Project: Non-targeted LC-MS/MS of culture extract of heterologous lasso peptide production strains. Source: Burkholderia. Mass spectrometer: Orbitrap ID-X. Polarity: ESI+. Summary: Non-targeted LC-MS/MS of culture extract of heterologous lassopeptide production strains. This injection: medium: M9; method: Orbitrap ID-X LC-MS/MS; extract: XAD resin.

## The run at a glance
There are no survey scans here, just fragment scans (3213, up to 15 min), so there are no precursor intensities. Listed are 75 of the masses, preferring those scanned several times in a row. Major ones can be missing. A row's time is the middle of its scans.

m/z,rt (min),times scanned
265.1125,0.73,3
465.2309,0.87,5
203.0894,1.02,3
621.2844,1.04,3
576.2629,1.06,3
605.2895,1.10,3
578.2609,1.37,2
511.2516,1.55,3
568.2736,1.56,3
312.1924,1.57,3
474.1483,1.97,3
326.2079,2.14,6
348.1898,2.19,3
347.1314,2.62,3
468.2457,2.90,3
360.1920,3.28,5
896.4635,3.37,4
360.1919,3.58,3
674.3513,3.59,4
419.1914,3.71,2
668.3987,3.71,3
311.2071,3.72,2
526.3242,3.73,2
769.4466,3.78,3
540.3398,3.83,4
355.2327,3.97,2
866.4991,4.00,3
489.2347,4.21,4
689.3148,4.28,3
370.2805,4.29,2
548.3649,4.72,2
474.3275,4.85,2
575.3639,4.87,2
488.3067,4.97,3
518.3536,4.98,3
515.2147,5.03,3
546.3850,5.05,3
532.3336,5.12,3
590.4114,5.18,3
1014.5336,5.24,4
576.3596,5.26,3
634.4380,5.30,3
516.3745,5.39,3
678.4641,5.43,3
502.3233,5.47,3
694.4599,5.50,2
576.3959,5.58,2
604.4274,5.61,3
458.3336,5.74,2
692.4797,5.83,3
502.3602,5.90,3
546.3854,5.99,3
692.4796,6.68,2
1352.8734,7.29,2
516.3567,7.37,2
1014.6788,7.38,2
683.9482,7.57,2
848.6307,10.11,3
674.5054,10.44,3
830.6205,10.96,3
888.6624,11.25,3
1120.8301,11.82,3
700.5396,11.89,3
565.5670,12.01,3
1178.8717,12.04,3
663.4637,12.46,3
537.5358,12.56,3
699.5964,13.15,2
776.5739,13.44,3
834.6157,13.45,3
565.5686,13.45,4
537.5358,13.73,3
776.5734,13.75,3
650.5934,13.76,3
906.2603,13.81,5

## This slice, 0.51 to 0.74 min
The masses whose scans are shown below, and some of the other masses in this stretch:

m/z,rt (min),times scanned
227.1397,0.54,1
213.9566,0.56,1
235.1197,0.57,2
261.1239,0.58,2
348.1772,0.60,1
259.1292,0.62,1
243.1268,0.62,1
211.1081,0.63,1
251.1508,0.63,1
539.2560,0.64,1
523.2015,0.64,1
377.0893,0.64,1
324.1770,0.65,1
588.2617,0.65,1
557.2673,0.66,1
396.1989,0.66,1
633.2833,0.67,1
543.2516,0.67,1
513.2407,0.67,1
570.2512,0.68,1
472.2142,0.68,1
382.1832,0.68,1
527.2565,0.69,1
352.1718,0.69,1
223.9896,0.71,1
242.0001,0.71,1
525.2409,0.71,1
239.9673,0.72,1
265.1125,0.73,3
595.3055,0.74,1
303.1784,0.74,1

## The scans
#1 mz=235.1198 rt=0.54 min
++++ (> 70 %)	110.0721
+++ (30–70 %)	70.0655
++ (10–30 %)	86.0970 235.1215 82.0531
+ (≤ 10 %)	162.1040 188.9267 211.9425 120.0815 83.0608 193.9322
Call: [M+H]+, C11H14N4O2, O=C1NC(Cc2cnc[nH]2)C(=O)N2CCCC12, Cyclo(his-pro) [level 2]. (Organic acids and derivatives / Carboxylic acids and derivatives).
Annotated peaks:
  70.0655 C4H8N+ (loss of C7H7N3O2)
  83.0608 C4H7N2+ (loss of C7H8N2O2)
  110.0721 C5H8N3+ (loss of C6H7NO2)
  235.1215 precursor

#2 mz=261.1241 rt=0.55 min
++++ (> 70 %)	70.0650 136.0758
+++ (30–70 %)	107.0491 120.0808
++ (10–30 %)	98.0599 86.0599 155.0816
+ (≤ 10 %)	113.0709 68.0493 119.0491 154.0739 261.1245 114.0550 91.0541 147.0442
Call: [M+H]+, C14H16N2O3, O=C1C(Cc2ccc(O)cc2)N=C(O)C2CCCN12, cyclo(tyrosyl-prolyl) [level 2]. Belongs to Organic acids and derivatives / Carboxylic acids and derivatives.
Annotated peaks:
  70.0650 C4H8N+ pyrrolinium (proline/pyrrolidine immonium)
  98.0599 C5H8NO+ (loss of C9H9NO2)
  107.0491 C7H7O+ hydroxybenzyl
  113.0709 C5H9N2O+ (loss of C9H8O2)
  119.0491 C8H7O+ (loss of C6H10N2O2)
  136.0758 C8H10NO+ tyrosine immonium
  147.0442 C9H7O2+ (loss of C5H10N2O)
  155.0816 C7H11N2O2+ (*C1N=C(O)C2CCCN2C1=O)
  261.1245 precursor

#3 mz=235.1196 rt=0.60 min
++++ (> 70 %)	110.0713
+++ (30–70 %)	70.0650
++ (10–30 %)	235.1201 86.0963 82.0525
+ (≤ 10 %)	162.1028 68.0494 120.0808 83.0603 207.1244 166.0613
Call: Tentative: Cyclo(his-pro) (C11H14N4O2, [M+H]+), O=C1NC(Cc2cnc[nH]2)C(=O)N2CCCC12, or a close isomer. Class: Organic acids and derivatives / Carboxylic acids and derivatives.
Annotated peaks:
  70.0650 C4H8N+ (loss of C7H7N3O2)
  83.0603 C4H7N2+ (loss of C7H8N2O2)
  110.0713 C5H8N3+ (loss of C6H7NO2)
  162.1028 C9H12N3+ (loss of C2H3NO2)
  166.0613 C7H8N3O2+ (loss of C4H7N)
  207.1244 C10H15N4O+ (loss of CO)
  235.1201 precursor

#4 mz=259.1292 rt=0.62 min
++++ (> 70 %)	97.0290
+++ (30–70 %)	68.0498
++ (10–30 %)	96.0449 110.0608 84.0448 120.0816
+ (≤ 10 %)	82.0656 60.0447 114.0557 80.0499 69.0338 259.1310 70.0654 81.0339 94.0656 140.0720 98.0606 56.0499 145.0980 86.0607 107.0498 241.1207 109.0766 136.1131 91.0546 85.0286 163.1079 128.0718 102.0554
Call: C11H19N2O5+; most likely C11H18N2O5 as [M+H]+. No structure assigned.
Annotated peaks:
  56.0499 C3H6N+
  60.0447 C2H6NO+ (loss of C9H13NO4)
  68.0498 C4H6N+ (loss of C7H13NO5)
  69.0338 C4H5O+ (loss of C7H14N2O4)
  70.0654 C4H8N+ (loss of C7H11NO5)
  80.0499 C5H6N+ (loss of C6H13NO5)
  81.0339 C5H5O+ (loss of C6H14N2O4)
  82.0656 C5H8N+ (loss of C6H11NO5)
  84.0448 C4H6NO+ (loss of C7H13NO4)
  86.0607 C4H8NO+ (loss of C7H11NO4)
  94.0656 C6H8N+ (loss of C5H11NO5)
  96.0449 C5H6NO+ (loss of C6H13NO4)
  97.0290 C5H5O2+ (loss of C6H14N2O3)
  98.0606 C5H8NO+ (loss of C6H11NO4)
  110.0608 C6H8NO+ (loss of C5H11NO4)
  114.0557 C5H8NO2+ (loss of C6H11NO3)
  120.0816 C8H10N+ (loss of C3H9NO5)
  145.0980 C6H13N2O2+ (loss of C5H6O3)
  259.1310 precursor

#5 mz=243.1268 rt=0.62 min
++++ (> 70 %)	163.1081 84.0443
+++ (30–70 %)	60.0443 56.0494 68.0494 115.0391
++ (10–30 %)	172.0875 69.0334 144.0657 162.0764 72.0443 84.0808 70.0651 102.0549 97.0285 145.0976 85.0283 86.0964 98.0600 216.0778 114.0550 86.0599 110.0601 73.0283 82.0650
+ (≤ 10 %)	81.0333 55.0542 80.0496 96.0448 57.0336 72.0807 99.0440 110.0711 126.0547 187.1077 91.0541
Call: By mass alone: 110.0711 C5H8N3+, 110.0601 C6H8NO+, 98.0600 C5H8NO+, 96.0448 C5H6NO+, 91.0541 C7H7+, 86.0964 C5H12N+, 86.0599 C4H8NO+, 84.0808 C5H10N+, 84.0443 C4H6NO+, 82.0650 C5H8N+, 81.0333 C5H5O+, 80.0496 C5H6N+, 72.0807 C4H10N+, 72.0443 C3H6NO+, 70.0651 C4H8N+, 69.0334 C4H5O+, 68.0494 C4H6N+, 60.0443 C2H6NO+, 57.0336 C3H5O+, 56.0494 C3H6N+, 55.0542 C4H7+. Commonly read as 86.0964 (leucine or isoleucine immonium), 84.0808 (lysine or pipecolate immonium), 84.0443 (glutamate or glutamine fragment), though other structures fit.

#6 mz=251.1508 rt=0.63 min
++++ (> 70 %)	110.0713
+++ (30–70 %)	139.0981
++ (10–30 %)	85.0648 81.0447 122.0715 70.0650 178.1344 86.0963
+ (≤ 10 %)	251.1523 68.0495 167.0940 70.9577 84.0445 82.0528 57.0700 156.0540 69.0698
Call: C12H19N4O2+; most likely C12H18N4O2 as [M+H]+. No structure assigned.
Possible structures for C12H18N4O2 [M+H]+ (probability):
  Cyclo(histidyl-leucyl), CC(C)CC1NC(=O)C(Cc2cnc[nH]2)NC1=O: 14%
  CCC(C)C1NC(=O)C(Cc2cnc[nH]2)NC1=O (in silico): 3%
  other: 83%
Annotated peaks:
  57.0700 C4H9+ (loss of C8H10N4O2)
  68.0495 C4H6N+ (loss of C8H13N3O2)
  69.0698 C5H9+ (loss of C7H10N4O2)
  70.0650 C4H8N+ (loss of C8H11N3O2)
  81.0447 C4H5N2+ (loss of C8H14N2O2)
  84.0445 C4H6NO+ (loss of C8H13N3O)
  85.0648 C5H9O+ (loss of C7H10N4O)
  86.0963 C5H12N+ (loss of C7H7N3O2)
  110.0713 C5H8N3+ (loss of C7H11NO2)
  122.0715 C6H8N3+ (loss of C6H11NO2)
  139.0981 C6H11N4+ (loss of C6H8O2)
  178.1344 C10H16N3+ (loss of C2H3NO2)
  251.1523 precursor

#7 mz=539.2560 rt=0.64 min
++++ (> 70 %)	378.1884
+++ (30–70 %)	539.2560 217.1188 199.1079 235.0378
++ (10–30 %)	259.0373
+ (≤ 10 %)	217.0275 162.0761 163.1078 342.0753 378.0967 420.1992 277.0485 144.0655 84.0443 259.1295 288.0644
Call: Best ion formula, uncertain: C21H39N4O12+. Another ion of the same compound would help confirm this.
Annotated peaks:
  84.0443 C4H6NO+
  144.0655 C6H10NO3+
  162.0761 C6H12NO4+
  163.1078 C6H15N2O3+
  199.1079 C9H15N2O3+
  217.1188 C9H17N2O4+
  539.2560 precursor

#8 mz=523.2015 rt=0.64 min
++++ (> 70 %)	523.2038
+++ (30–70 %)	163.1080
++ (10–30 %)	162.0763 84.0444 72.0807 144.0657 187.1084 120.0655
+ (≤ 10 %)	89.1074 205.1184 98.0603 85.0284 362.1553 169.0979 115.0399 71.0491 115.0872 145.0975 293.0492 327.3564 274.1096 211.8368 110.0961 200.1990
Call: By mass alone: 163.1080 C6H15N2O3+, 162.0763 C6H12NO4+, 145.0975 C6H13N2O2+, 144.0657 C6H10NO3+, 120.0655 C4H10NO3+, 110.0961 C7H12N+, 98.0603 C5H8NO+, 89.1074 C4H13N2+, 85.0284 C4H5O2+, 84.0444 C4H6NO+, 72.0807 C4H10N+, 71.0491 C4H7O+. Commonly read as 84.0444 (glutamate or glutamine fragment), though other structures fit.

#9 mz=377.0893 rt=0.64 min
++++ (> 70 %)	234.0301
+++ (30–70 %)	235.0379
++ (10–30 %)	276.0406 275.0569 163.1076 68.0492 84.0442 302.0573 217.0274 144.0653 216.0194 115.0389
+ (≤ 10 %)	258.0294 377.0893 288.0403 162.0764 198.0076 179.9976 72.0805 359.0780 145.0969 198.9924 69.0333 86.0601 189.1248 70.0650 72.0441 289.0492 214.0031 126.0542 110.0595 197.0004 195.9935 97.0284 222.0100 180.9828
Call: Formula candidates: C19H13N4O5+, score 0.16. Losses from the precursor: C2H5NO2 to 302.0573. By mass alone: 163.1076 C6H15N2O3+, 162.0764 C6H12NO4+, 145.0969 C6H13N2O2+, 144.0653 C6H10NO3+, 115.0389 C5H7O3+, 86.0601 C4H8NO+, 84.0442 C4H6NO+, 72.0805 C4H10N+, 72.0441 C3H6NO+, 70.0650 C4H8N+, 69.0333 C4H5O+, 68.0492 C4H6N+. Commonly read as 84.0442 (glutamate or glutamine fragment), though other structures fit.

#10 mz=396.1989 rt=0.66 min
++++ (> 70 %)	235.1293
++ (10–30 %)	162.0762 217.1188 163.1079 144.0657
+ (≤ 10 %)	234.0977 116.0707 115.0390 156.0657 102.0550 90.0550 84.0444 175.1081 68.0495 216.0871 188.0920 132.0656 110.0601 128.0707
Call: Formula candidates: C15H30N3O9+, score 0.18. By mass alone: 163.1079 C6H15N2O3+, 162.0762 C6H12NO4+, 156.0657 C7H10NO3+, 144.0657 C6H10NO3+, 116.0707 C5H10NO2+, 115.0390 C5H7O3+, 102.0550 C4H8NO2+, 90.0550 C3H8NO2+, 84.0444 C4H6NO+, 68.0495 C4H6N+.

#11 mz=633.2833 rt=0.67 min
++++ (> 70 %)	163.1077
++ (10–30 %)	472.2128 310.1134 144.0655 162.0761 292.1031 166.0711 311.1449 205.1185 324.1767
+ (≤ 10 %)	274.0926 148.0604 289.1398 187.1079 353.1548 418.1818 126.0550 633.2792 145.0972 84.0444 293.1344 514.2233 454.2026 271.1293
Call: Best ion formula, uncertain: C23H45N4O16+. Another ion of the same compound would help confirm this.
Annotated peaks:
  84.0444 C4H6NO+
  126.0550 C6H8NO2+
  144.0655 C6H10NO3+
  145.0972 C6H13N2O2+
  148.0604 C5H10NO4+
  162.0761 C6H12NO4+
  163.1077 C6H15N2O3+
  166.0711 C5H12NO5+
  187.1079 C8H15N2O3+
  205.1185 C8H17N2O4+
  274.0926 C11H16NO7+
  289.1398 C12H21N2O6+
  292.1031 C11H18NO8+
  310.1134 C11H20NO9+
  311.1449 C11H23N2O8+
  324.1767 C12H26N3O7+
  353.1548 C13H25N2O9+
  472.2128 C17H34N3O12+ (loss of C6H11NO4)
  633.2792 precursor

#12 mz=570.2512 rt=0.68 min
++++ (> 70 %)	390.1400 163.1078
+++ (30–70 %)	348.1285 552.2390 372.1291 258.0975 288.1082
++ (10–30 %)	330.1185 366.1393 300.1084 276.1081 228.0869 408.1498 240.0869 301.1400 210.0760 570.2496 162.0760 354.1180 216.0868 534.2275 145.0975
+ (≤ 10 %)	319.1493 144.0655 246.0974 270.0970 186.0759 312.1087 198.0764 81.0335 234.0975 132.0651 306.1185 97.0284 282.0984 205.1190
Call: Losses from the precursor: H2O to 552.2390. By mass alone: 163.1078 C6H15N2O3+, 162.0760 C6H12NO4+, 145.0975 C6H13N2O2+, 144.0655 C6H10NO3+, 132.0651 C5H10NO3+, 97.0284 C5H5O2+, 81.0335 C5H5O+.

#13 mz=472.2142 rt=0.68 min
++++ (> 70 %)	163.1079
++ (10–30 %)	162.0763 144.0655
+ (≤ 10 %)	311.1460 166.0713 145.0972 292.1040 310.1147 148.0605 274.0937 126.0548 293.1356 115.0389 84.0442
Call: Best ion formula, uncertain: C17H34N3O12+. Another ion of the same compound would help confirm this.
Annotated peaks:
  115.0389 C5H7O3+
  126.0548 C6H8NO2+
  144.0655 C6H10NO3+
  145.0972 C6H13N2O2+
  148.0605 C5H10NO4+
  162.0763 C6H12NO4+
  163.1079 C6H15N2O3+
  166.0713 C5H12NO5+

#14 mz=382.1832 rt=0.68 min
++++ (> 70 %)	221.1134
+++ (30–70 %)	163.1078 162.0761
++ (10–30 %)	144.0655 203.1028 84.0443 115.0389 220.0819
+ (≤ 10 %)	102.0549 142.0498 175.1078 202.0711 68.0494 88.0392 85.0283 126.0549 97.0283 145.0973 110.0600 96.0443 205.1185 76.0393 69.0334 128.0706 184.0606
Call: Best ion formula, uncertain: C14H28N3O9+.
Annotated peaks:
  68.0494 C4H6N+
  84.0443 C4H6NO+
  85.0283 C4H5O2+
  88.0392 C3H6NO2+
  97.0283 C5H5O2+
  102.0549 C4H8NO2+
  110.0600 C6H8NO+
  115.0389 C5H7O3+
  126.0549 C6H8NO2+
  142.0498 C6H8NO3+
  144.0655 C6H10NO3+
  145.0973 C6H13N2O2+
  162.0761 C6H12NO4+
  163.1078 C6H15N2O3+
  175.1078 C7H15N2O3+
  202.0711 C8H12NO5+ (loss of C6H16N2O4)
  203.1028 C8H15N2O4+ (loss of C6H13NO5)
  220.0819 C8H14NO6+ (loss of C6H14N2O3)
  221.1134 C8H17N2O5+ (loss of C6H11NO4)

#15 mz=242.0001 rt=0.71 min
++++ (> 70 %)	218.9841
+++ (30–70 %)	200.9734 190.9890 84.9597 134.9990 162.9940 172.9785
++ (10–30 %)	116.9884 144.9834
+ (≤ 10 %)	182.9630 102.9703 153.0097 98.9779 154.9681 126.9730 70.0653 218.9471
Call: Best ion formula, uncertain: C13H5ClNO2+. Another ion of the same compound would help confirm this.

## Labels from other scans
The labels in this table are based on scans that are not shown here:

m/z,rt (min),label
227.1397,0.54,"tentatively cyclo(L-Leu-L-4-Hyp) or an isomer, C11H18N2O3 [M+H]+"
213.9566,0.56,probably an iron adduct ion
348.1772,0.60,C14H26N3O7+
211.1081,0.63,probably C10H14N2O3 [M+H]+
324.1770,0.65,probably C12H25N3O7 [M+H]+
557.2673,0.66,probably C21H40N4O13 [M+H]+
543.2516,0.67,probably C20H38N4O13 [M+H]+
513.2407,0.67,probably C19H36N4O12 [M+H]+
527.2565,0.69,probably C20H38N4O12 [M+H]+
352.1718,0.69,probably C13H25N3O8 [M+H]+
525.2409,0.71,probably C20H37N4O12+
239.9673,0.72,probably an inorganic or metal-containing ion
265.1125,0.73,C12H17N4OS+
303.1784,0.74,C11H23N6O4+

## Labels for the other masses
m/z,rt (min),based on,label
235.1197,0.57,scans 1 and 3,"putatively Cyclo(his-pro), C11H14N4O2 [M+H]+"
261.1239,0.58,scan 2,"putatively cyclo(tyrosyl-prolyl), C14H16N2O3 [M+H]+"
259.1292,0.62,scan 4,probably C11H18N2O5 [M+H]+
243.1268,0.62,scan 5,unassigned
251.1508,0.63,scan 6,probably C12H18N4O2 [M+H]+
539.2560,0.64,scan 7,tentatively C21H39N4O12+
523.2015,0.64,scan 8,unassigned
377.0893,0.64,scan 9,unassigned
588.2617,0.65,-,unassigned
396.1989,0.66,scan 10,unassigned
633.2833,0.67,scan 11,tentatively C23H45N4O16+
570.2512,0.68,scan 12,unassigned
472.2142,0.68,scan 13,tentatively C17H34N3O12+
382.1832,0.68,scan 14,tentatively C14H28N3O9+
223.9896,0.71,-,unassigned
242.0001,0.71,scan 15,tentatively C13H5ClNO2+
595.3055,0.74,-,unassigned